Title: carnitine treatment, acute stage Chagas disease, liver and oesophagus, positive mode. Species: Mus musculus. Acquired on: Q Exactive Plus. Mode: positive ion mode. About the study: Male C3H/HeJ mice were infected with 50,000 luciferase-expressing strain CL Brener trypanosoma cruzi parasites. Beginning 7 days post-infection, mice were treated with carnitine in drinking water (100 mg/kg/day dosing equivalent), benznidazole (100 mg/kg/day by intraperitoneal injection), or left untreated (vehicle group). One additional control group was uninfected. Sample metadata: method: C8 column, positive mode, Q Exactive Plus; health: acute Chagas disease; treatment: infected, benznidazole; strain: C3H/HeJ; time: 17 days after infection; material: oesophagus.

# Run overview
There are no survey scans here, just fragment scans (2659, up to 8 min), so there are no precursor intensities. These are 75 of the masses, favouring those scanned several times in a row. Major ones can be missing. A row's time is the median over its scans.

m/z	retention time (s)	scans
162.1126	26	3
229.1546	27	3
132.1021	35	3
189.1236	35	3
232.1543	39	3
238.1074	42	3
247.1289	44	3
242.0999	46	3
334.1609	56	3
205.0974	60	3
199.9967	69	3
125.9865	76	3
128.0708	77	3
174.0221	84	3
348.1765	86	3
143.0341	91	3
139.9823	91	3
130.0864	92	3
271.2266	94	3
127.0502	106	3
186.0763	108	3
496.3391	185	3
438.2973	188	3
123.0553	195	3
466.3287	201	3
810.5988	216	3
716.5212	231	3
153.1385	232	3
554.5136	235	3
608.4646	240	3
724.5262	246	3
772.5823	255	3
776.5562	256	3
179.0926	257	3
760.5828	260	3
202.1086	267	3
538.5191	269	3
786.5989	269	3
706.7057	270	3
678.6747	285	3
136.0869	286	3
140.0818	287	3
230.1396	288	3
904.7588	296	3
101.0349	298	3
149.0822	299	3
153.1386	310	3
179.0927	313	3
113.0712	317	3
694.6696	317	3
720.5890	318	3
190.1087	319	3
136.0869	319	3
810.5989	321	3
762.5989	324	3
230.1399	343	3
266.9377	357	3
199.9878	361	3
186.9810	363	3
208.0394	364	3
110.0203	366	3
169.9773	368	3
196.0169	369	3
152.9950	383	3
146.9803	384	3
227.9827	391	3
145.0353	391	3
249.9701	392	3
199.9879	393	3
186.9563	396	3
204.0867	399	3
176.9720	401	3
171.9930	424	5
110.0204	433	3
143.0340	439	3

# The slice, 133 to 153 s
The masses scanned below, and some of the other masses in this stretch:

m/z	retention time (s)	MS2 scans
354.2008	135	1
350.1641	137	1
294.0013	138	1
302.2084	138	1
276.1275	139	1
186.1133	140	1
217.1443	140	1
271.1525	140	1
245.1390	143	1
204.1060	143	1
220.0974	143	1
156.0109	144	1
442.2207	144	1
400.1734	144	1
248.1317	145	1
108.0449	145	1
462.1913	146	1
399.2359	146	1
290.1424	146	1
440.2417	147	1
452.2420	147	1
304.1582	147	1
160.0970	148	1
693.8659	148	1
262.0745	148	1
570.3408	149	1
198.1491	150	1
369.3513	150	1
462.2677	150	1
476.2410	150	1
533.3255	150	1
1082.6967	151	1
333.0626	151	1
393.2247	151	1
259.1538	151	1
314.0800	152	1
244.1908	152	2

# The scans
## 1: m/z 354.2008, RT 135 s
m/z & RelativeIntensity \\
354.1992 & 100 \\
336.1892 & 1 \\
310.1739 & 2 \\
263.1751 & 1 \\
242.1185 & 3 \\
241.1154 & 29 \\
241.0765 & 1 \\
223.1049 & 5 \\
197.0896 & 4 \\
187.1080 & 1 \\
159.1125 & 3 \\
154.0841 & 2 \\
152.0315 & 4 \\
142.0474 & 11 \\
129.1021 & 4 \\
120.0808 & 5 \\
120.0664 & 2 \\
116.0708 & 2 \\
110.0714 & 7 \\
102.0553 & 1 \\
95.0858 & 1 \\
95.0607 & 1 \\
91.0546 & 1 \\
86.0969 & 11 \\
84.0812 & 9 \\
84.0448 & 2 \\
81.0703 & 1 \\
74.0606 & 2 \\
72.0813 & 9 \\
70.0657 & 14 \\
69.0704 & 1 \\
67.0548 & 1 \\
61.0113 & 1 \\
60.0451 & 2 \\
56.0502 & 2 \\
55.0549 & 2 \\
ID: Likely formula C15H29N3O5 ([M+Na]+, ion C15H29N3NaO5+).
Candidates for C15H29N3O5 [M+Na]+, with the chance of each: Val-Thr-Ile, CCC(C)C(NC(=O)C(NC(=O)C(N)C(C)C)C(C)O)C(=O)O: 11%; Val-Thr-Leu, CC(C)CC(NC(=O)C(NC(=O)C(N)C(C)C)C(C)O)C(=O)O: 3%; other: 86%
Assigned peaks: 55.0549 C4H7+; 56.0502 C3H6N+; 60.0451 C2H6NO+; 70.0657 C4H8N+; 72.0813 C4H10N+; 74.0606 C3H8NO+; 81.0703 C6H9+; 84.0448 C4H6NO+; 84.0812 C5H10N+; 86.0969 C5H12N+; 102.0553 C4H8NO2+; 110.0714 C5H8N3+; 116.0708 C5H10NO2+; 120.0664 C4H10NO3+; 120.0808 C8H10N+; 129.1021 C6H13N2O+; 142.0474 C4H9NNaO3+; 152.0315 C5H7NNaO3+; 154.0841 C6H13NNaO2+; 159.1125 C7H15N2O2+; 187.1080 C8H15N2O3+; 197.0896 C7H14N2NaO3+; 223.1049 C9H16N2NaO3+; 241.1154 C9H18N2NaO4+; 263.1751 C15H23N2O2+; 310.1739 C13H25N3NaO4+ loss of C2H4O; 354.1992 C15H29N3NaO5+ precursor

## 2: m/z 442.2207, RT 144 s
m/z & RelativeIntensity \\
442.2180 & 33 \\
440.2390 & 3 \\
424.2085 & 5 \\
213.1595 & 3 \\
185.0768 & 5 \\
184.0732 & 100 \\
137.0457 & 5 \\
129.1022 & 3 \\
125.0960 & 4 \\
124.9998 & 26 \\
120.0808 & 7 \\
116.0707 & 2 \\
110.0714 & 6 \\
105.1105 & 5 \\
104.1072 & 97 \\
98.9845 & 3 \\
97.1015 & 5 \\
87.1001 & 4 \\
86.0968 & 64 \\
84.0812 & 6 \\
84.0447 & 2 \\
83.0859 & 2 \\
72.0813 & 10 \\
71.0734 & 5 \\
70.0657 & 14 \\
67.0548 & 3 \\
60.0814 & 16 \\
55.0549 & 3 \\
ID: Likely formula C18H36NO9P ([M+H]+, ion C18H37NO9P+).
Assigned peaks: 60.0814 C3H10N+; 70.0657 C4H8N+; 72.0813 C4H10N+; 84.0812 C5H10N+; 86.0968 C5H12N+; 97.1015 C7H13+; 104.1072 C5H14NO+; 120.0808 C8H10N+; 124.9998 C2H6O4P+; 137.0457 C4H9O5+; 184.0732 C5H15NO4P+; 424.2085 C18H35NO8P+ loss of H2O; 442.2180 C18H37NO9P+ precursor

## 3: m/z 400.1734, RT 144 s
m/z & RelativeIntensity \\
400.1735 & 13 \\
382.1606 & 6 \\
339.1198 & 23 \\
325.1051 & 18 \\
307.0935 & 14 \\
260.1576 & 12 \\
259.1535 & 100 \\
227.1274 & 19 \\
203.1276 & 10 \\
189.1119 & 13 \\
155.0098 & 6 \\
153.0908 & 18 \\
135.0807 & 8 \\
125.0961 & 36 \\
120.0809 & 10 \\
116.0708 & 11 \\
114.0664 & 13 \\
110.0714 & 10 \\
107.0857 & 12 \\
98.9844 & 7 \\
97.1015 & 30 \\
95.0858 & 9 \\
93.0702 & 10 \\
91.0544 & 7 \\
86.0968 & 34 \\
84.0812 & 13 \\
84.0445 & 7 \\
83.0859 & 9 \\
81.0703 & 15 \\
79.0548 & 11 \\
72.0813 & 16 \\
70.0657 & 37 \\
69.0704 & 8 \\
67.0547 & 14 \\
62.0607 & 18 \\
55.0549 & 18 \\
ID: Candidate ion formulas, none certain: C15H31NO9P+, score 0.77. Top candidate: [M+H]+ of C15H30NO9P. If C15H31NO9P+: fragment formulas: 339.1198 C13H24O8P+, 325.1051 C12H22O8P+, 307.0935 C12H20O7P+, 259.1535 C13H23O5+, 227.1274 C12H19O4+, 203.1276 C10H19O4+, 189.1119 C9H17O4+, 155.0098 C3H8O5P+, 153.0908 C9H13O2+, 135.0807 C9H11O+, 125.0961 C8H13O+, 120.0809 C8H10N+, 116.0708 C5H10NO2+, 107.0857 C8H11+, 98.9844 H4O4P+, 97.1015 C7H13+, 95.0858 C7H11+, 93.0702 C7H9+, 91.0544 C7H7+, 86.0968 C5H12N+, 84.0812 C5H10N+, 84.0445 C4H6NO+, 83.0859 C6H11+, 81.0703 C6H9+, 79.0548 C6H7+, 72.0813 C4H10N+, 70.0657 C4H8N+, 69.0704 C5H9+, 67.0547 C5H7+, 62.0607 C2H8NO+, 55.0549 C4H7+.

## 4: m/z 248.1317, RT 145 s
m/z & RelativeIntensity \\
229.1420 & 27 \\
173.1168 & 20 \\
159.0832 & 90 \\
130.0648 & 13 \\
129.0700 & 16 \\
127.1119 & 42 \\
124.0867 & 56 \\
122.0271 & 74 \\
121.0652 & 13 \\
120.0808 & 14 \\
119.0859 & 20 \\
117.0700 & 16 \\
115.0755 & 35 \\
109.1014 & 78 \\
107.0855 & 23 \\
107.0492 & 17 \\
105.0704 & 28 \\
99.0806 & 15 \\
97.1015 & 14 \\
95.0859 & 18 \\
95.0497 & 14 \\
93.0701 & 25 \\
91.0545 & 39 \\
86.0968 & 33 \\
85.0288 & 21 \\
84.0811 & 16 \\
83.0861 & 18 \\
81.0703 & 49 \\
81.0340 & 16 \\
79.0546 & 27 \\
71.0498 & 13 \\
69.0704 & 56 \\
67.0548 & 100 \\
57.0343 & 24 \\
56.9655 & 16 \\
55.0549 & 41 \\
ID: Likely formula C11H21NO3S ([M+H]+, ion C11H22NO3S+). A better scan would help confirm this.
Candidates for C11H21NO3S [M+H]+, with the chance of each: CCCCCC(=O)CCSCC(N)C(=O)O (in silico): 11%; other: 89%
Assigned peaks: 55.0549 C4H7+; 57.0343 C3H5O+; 67.0548 C5H7+; 69.0704 C5H9+; 71.0498 C4H7O+; 79.0546 C6H7+; 81.0340 C5H5O+; 81.0703 C6H9+; 83.0861 C6H11+; 84.0811 C5H10N+; 85.0288 C4H5O2+; 86.0968 C5H12N+; 91.0545 C7H7+; 93.0701 C7H9+; 95.0497 C6H7O+; 95.0859 C7H11+; 97.1015 C7H13+; 99.0806 C6H11O+; 105.0704 C8H9+; 107.0492 C7H7O+; 107.0855 C8H11+; 109.1014 C8H13+; 115.0755 C6H11O2+; 117.0700 C9H9+; 119.0859 C9H11+; 120.0808 C8H10N+; 121.0652 C8H9O+; 122.0271 C3H8NO2S+; 127.1119 C8H15O+; 129.0700 C10H9+; 130.0648 C9H8N+; 159.0832 C8H15OS+ loss of C3H7NO2; 173.1168 C9H17O3+ loss of C2H5NS

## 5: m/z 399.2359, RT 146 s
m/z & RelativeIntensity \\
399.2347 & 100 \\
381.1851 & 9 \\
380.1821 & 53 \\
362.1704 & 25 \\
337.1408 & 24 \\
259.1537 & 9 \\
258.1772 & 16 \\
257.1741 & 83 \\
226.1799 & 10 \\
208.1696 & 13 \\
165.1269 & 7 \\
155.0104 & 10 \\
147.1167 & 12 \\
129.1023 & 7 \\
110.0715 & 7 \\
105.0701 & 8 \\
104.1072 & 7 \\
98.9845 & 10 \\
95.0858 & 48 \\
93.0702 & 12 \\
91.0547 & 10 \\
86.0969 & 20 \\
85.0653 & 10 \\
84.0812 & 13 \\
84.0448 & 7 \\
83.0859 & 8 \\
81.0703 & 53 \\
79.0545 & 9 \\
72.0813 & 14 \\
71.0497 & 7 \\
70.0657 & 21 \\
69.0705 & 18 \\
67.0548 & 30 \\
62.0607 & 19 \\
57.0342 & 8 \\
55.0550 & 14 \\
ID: Low-mass fragments fit 147.1167 C11H15+, 129.1023 C6H13N2O+, 110.0715 C5H8N3+, 105.0701 C8H9+, 104.1072 C5H14NO+, 95.0858 C7H11+, 93.0702 C7H9+, 91.0547 C7H7+, 86.0969 C5H12N+, 85.0653 C5H9O+, 84.0812 C5H10N+, 84.0448 C4H6NO+, 83.0859 C6H11+, 81.0703 C6H9+, 79.0545 C6H7+, 72.0813 C4H10N+, 71.0497 C4H7O+, 70.0657 C4H8N+, 69.0705 C5H9+, 67.0548 C5H7+, 62.0607 C2H8NO+, 57.0342 C3H5O+, 55.0550 C4H7+.

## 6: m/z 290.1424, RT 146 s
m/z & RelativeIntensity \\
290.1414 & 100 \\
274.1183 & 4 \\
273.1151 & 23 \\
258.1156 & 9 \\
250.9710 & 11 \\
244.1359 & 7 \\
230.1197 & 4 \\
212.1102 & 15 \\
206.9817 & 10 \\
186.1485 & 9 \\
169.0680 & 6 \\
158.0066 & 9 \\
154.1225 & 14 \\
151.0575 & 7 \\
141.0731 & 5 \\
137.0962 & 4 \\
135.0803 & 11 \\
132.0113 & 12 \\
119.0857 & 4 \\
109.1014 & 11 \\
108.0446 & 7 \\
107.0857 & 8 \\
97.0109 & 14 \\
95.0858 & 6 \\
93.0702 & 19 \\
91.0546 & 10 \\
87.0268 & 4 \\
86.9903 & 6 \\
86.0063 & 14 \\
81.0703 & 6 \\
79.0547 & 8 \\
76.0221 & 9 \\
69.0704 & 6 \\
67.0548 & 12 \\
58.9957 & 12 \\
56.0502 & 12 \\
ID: Likely formula C13H23NO4S ([M+H]+, ion C13H24NO4S+).
Candidates for C13H23NO4S [M+H]+, with the chance of each: COC(=O)CCCCCCCC1NC(C(=O)O)CS1 (in silico): 19%; other: 81%
Assigned peaks: 56.0502 C3H6N+; 58.9957 C2H3S+; 67.0548 C5H7+; 69.0704 C5H9+; 76.0221 C2H6NS+; 79.0547 C6H7+; 81.0703 C6H9+; 86.0063 C3H4NS+; 86.9903 C3H3OS+; 87.0268 C4H7S+; 91.0546 C7H7+; 93.0702 C7H9+; 95.0858 C7H11+; 97.0109 C5H5S+; 107.0857 C8H11+; 108.0446 C6H6NO+; 109.1014 C8H13+; 119.0857 C9H11+; 132.0113 C4H6NO2S+; 135.0803 C9H11O+; 137.0962 C9H13O+; 141.0731 C8H13S+; 151.0575 C9H11S+; 154.1225 C9H16NO+; 169.0680 C9H13OS+; 186.1485 C10H20NO2+; 212.1102 C11H18NOS+ loss of C2H6O3; 258.1156 C12H20NO3S+ loss of CH4O; 273.1151 C13H21O4S+ loss of NH3; 290.1414 C13H24NO4S+ precursor

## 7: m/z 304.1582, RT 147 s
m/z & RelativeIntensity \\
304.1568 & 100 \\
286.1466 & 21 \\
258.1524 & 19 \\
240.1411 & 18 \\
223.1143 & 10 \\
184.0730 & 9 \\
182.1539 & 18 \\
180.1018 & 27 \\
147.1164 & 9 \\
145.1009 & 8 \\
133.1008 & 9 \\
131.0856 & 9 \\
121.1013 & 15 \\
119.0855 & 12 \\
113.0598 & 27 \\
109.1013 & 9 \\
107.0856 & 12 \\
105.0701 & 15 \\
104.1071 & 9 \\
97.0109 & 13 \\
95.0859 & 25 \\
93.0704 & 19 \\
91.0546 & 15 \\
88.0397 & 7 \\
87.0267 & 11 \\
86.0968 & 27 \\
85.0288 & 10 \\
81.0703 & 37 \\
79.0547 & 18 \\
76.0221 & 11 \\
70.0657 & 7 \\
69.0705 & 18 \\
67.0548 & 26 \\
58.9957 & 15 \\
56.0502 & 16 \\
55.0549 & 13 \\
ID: Candidate ion formulas, none certain: C14H26NO4S+, score 0.74. Top candidate: [M+H]+ of C14H25NO4S. If C14H26NO4S+: fragments: 286.1466 C14H24NO3S+, 258.1524 C13H24NO2S+, 182.1539 C11H20NO+, 180.1018 C10H14NO2+, 147.1164 C11H15+, 145.1009 C11H13+, 133.1008 C10H13+, 131.0856 C10H11+, 121.1013 C9H13+, 119.0855 C9H11+, 113.0598 C6H9O2+, 109.1013 C8H13+, 107.0856 C8H11+, 105.0701 C8H9+, 104.1071 C5H14NO+, 97.0109 C5H5S+, 95.0859 C7H11+, 93.0704 C7H9+, 91.0546 C7H7+, 88.0397 C3H6NO2+, 87.0267 C4H7S+, 86.0968 C5H12N+, 85.0288 C4H5O2+, 81.0703 C6H9+, 79.0547 C6H7+, 76.0221 C2H6NS+, 70.0657 C4H8N+, 69.0705 C5H9+, 67.0548 C5H7+, 58.9957 C2H3S+, 56.0502 C3H6N+, 55.0549 C4H7+.

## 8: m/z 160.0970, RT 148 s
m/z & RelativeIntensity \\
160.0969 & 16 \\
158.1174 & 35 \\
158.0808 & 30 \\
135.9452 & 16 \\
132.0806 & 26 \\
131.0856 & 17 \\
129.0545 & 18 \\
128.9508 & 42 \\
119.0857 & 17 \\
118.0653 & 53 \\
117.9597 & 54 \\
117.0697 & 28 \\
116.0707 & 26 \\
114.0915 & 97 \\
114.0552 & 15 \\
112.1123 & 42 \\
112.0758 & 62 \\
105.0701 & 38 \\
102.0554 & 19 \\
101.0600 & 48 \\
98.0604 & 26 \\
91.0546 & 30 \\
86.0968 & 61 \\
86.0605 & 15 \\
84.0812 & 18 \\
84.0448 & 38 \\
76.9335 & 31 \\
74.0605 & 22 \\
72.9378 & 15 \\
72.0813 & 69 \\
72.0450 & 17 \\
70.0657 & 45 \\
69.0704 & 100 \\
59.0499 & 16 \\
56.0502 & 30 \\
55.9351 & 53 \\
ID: Ion formula C7H14NO3+; adduct and structure open.
Assigned peaks: 56.0502 C3H6N+; 59.0499 C3H7O+; 69.0704 C5H9+ loss of C2H5NO3; 70.0657 C4H8N+ loss of C3H6O3; 72.0450 C3H6NO+ loss of C4H8O2; 72.0813 C4H10N+ loss of C3H4O3; 74.0605 C3H8NO+ loss of C4H6O2; 84.0448 C4H6NO+ loss of C3H8O2; 84.0812 C5H10N+ loss of C2H4O3; 86.0605 C4H8NO+ loss of C3H6O2; 86.0968 C5H12N+ loss of C2H2O3; 98.0604 C5H8NO+ loss of C2H6O2; 101.0600 C5H9O2+ loss of C2H5NO; 102.0554 C4H8NO2+ loss of C3H6O; 112.0758 C6H10NO+ loss of CH4O2; 114.0552 C5H8NO2+ loss of C2H6O; 114.0915 C6H12NO+ loss of CH2O2; 116.0707 C5H10NO2+ loss of C2H4O; 129.0545 C6H9O3+ loss of CH5N; 160.0969 C7H14NO3+ precursor

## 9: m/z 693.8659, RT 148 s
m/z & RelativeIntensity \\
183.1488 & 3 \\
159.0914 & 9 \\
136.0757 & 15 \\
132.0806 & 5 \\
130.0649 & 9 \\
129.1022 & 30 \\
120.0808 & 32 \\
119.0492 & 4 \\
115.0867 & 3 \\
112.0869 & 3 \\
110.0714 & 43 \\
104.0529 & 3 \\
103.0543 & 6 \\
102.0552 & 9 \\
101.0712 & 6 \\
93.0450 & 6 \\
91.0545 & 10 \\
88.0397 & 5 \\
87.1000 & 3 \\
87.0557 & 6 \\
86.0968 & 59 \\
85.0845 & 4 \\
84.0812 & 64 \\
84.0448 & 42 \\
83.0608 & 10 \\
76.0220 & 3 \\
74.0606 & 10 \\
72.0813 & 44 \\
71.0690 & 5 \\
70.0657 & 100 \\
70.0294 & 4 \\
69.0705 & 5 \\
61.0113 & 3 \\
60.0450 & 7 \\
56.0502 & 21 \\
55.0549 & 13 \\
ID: Low-mass fragments fit 159.0914 C10H11N2+, 130.0649 C9H8N+, 120.0808 C8H10N+, 110.0714 C5H8N3+, 103.0543 C8H7+, 102.0552 C4H8NO2+, 101.0712 C4H9N2O+, 93.0450 C5H5N2+, 91.0545 C7H7+, 88.0397 C3H6NO2+, 87.0557 C3H7N2O+, 86.0968 C5H12N+, 84.0812 C5H10N+, 84.0448 C4H6NO+, 83.0608 C4H7N2+, 74.0606 C3H8NO+, 72.0813 C4H10N+, 70.0657 C4H8N+, 69.0705 C5H9+, 60.0450 C2H6NO+, 56.0502 C3H6N+, 55.0549 C4H7+.

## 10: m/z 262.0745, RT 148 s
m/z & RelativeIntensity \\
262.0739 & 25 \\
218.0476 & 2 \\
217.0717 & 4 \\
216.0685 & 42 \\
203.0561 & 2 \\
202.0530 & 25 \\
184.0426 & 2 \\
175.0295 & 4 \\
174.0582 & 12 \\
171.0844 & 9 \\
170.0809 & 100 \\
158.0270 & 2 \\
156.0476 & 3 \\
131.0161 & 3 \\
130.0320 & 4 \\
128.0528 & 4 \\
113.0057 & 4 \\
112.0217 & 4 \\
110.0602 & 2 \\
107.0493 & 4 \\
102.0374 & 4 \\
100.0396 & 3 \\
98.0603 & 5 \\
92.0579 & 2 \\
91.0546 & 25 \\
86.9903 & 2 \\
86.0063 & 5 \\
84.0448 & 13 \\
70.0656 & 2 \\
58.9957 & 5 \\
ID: Ion formula C10H16NO5S+; adduct and structure open.
Candidates for C10H17NO6S [M+H-H2O]+, with the chance of each: O=C(O)CCCC(NC(CCS)C(=O)O)C(=O)O: 6%; CSCCC(NC(CCC(=O)O)C(=O)O)C(=O)O: 4%; other: 90%
Assigned peaks: 58.9957 C2H3S+; 84.0448 C4H6NO+; 86.0063 C3H4NS+; 91.0546 C7H7+; 98.0603 C5H8NO+; 107.0493 C7H7O+; 128.0528 C6H10NS+; 130.0320 C5H8NOS+; 170.0809 C8H12NO3+ loss of C2H4O2S; 174.0582 C7H12NO2S+ loss of C3H4O3; 202.0530 C8H12NO3S+ loss of C2H4O2; 216.0685 C9H14NO3S+ loss of CH2O2; 262.0739 C10H16NO5S+ precursor

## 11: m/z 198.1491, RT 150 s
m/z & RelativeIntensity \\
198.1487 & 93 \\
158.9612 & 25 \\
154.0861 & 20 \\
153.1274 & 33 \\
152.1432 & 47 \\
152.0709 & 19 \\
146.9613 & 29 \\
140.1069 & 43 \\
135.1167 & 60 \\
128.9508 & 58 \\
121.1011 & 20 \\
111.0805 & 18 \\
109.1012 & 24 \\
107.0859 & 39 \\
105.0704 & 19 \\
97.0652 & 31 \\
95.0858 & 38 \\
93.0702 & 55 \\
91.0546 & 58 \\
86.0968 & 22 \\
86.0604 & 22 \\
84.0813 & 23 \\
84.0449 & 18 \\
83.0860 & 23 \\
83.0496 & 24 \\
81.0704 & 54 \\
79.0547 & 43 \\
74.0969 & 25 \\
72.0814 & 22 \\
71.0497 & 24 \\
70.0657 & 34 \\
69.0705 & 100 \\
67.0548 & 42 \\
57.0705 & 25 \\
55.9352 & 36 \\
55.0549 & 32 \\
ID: Ion formula C11H20NO2+; adduct and structure open.
Assigned peaks: 55.0549 C4H7+; 57.0705 C4H9+; 67.0548 C5H7+; 69.0705 C5H9+; 70.0657 C4H8N+; 71.0497 C4H7O+; 72.0814 C4H10N+; 74.0969 C4H12N+; 79.0547 C6H7+; 81.0704 C6H9+; 83.0496 C5H7O+; 83.0860 C6H11+; 84.0449 C4H6NO+; 84.0813 C5H10N+; 86.0604 C4H8NO+; 86.0968 C5H12N+; 91.0546 C7H7+; 93.0702 C7H9+; 95.0858 C7H11+; 97.0652 C6H9O+; 105.0704 C8H9+; 107.0859 C8H11+ loss of C3H9NO2; 109.1012 C8H13+ loss of C3H7NO2; 111.0805 C7H11O+ loss of C4H9NO; 121.1011 C9H13+ loss of C2H7NO2; 135.1167 C10H15+ loss of CH5NO2; 140.1069 C8H14NO+ loss of C3H6O; 152.1432 C10H18N+ loss of CH2O2; 153.1274 C10H17O+ loss of CH3NO; 154.0861 C8H12NO2+ loss of C3H8; 198.1487 C11H20NO2+ precursor

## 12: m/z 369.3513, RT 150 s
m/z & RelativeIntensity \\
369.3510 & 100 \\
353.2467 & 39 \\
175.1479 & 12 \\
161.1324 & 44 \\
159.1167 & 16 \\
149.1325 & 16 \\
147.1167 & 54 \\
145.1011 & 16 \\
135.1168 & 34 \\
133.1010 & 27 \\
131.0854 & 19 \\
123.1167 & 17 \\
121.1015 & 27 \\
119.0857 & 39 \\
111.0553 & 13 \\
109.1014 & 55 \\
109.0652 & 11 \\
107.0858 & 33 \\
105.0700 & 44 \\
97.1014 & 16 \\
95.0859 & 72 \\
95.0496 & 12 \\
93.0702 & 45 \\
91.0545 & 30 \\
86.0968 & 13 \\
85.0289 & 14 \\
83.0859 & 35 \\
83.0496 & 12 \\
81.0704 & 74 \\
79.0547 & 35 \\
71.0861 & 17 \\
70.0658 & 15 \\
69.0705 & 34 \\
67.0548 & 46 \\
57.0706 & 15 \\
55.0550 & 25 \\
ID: Level 4: C27H45+.
Assigned peaks: 55.0550 C4H7+; 57.0706 C4H9+; 67.0548 C5H7+; 69.0705 C5H9+; 71.0861 C5H11+; 79.0547 C6H7+; 81.0704 C6H9+; 83.0859 C6H11+; 91.0545 C7H7+; 93.0702 C7H9+; 95.0859 C7H11+; 97.1014 C7H13+; 105.0700 C8H9+; 107.0858 C8H11+; 109.1014 C8H13+; 119.0857 C9H11+; 121.1015 C9H13+; 123.1167 C9H15+; 131.0854 C10H11+; 133.1010 C10H13+; 135.1168 C10H15+; 145.1011 C11H13+; 147.1167 C11H15+; 149.1325 C11H17+; 159.1167 C12H15+; 161.1324 C12H17+; 175.1479 C13H19+; 369.3510 C27H45+ precursor

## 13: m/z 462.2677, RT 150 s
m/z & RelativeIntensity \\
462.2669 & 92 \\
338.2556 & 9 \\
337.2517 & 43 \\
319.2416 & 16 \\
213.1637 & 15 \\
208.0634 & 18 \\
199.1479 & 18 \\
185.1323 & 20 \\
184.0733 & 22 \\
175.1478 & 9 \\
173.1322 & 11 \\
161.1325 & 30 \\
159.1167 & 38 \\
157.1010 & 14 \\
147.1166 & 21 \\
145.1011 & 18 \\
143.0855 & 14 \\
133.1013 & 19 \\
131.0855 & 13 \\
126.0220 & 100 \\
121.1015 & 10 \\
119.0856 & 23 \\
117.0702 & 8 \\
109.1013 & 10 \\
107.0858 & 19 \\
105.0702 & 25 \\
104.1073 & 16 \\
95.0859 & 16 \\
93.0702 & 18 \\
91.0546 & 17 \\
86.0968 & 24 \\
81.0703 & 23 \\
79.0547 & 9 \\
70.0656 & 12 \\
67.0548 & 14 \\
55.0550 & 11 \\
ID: Tentative composition C26H40NO4S+.
Assigned peaks: 55.0550 C4H7+; 67.0548 C5H7+; 70.0656 C4H8N+; 79.0547 C6H7+; 81.0703 C6H9+; 86.0968 C5H12N+; 91.0546 C7H7+; 93.0702 C7H9+; 95.0859 C7H11+; 104.1073 C5H14NO+; 105.0702 C8H9+; 107.0858 C8H11+; 109.1013 C8H13+; 117.0702 C9H9+; 119.0856 C9H11+; 121.1015 C9H13+; 126.0220 C2H8NO3S+; 131.0855 C10H11+; 133.1013 C10H13+; 143.0855 C11H11+; 145.1011 C11H13+; 147.1166 C11H15+; 157.1010 C12H13+; 159.1167 C12H15+; 161.1325 C12H17+; 173.1322 C13H17+; 175.1478 C13H19+; 185.1323 C14H17+; 199.1479 C15H19+; 208.0634 C7H14NO4S+; 213.1637 C16H21+; 319.2416 C24H31+; 462.2669 C26H40NO4S+ precursor

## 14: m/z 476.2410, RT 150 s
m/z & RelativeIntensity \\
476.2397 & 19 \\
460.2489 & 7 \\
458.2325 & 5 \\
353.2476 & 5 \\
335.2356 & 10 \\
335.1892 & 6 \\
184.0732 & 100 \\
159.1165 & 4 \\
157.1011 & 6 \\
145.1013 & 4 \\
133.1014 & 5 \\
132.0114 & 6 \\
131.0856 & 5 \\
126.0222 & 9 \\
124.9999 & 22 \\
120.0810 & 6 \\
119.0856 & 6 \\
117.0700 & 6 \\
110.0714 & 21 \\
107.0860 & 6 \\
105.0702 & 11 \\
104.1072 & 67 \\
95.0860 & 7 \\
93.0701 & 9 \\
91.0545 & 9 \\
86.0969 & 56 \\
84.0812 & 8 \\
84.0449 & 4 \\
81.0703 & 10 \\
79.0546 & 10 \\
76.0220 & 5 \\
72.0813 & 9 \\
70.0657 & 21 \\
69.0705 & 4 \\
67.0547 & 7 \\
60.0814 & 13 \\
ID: Low-mass fragments fit 157.1011 C12H13+, 131.0856 C10H11+, 120.0810 C8H10N+, 119.0856 C9H11+, 117.0700 C9H9+, 110.0714 C5H8N3+, 107.0860 C8H11+, 105.0702 C8H9+, 104.1072 C5H14NO+, 95.0860 C7H11+, 93.0701 C7H9+, 91.0545 C7H7+, 86.0969 C5H12N+, 84.0812 C5H10N+, 81.0703 C6H9+, 79.0546 C6H7+, 72.0813 C4H10N+, 70.0657 C4H8N+, 67.0547 C5H7+, 60.0814 C3H10N+.

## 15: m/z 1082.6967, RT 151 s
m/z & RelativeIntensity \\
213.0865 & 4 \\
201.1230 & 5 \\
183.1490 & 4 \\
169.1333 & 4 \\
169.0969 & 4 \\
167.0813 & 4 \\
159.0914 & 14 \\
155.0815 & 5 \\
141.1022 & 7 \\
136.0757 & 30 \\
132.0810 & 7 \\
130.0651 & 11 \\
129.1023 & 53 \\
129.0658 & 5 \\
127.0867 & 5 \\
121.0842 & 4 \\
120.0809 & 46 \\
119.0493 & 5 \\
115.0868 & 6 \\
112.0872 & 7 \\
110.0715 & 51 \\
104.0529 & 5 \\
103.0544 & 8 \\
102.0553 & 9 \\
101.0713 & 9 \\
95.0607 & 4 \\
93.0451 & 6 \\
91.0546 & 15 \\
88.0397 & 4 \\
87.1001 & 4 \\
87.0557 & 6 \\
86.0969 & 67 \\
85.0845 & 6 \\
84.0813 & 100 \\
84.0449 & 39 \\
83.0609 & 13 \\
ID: Low-mass fragments fit 159.0914 C10H11N2+, 136.0757 C8H10NO+, 132.0810 C9H10N+, 130.0651 C9H8N+, 129.1023 C6H13N2O+, 129.0658 C5H9N2O2+, 120.0809 C8H10N+, 115.0868 C5H11N2O+, 112.0872 C5H10N3+, 110.0715 C5H8N3+, 103.0544 C8H7+, 102.0553 C4H8NO2+, 101.0713 C4H9N2O+, 93.0451 C5H5N2+, 91.0546 C7H7+, 87.0557 C3H7N2O+, 86.0969 C5H12N+, 84.0813 C5H10N+, 84.0449 C4H6NO+, 83.0609 C4H7N2+.

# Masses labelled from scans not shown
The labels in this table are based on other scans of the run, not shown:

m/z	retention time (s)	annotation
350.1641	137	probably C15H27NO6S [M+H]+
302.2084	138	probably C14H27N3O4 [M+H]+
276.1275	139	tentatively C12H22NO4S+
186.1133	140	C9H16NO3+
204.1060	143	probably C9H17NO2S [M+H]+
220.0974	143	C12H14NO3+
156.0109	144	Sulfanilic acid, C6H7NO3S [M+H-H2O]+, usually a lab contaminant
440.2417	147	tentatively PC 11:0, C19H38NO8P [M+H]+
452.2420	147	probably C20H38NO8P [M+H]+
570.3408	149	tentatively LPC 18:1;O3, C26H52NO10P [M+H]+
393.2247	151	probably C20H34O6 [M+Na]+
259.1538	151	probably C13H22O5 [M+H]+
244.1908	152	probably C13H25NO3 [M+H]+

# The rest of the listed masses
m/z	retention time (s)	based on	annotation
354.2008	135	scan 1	probably C15H29N3O5 [M+Na]+
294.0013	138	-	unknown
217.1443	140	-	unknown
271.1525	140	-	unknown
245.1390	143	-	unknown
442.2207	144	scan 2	probably C18H36NO9P [M+H]+
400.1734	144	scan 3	unknown
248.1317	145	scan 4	probably C11H21NO3S [M+H]+
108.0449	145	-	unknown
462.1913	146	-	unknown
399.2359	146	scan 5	unknown
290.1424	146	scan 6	probably C13H23NO4S [M+H]+
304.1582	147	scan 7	unknown
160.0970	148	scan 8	C7H14NO3+
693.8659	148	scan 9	unknown
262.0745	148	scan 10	C10H16NO5S+
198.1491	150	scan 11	C11H20NO2+
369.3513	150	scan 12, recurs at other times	C27H45+ (perhaps background, or a peak's tail)
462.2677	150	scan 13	tentatively C26H40NO4S+
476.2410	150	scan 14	unknown
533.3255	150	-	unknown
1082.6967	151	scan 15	unknown
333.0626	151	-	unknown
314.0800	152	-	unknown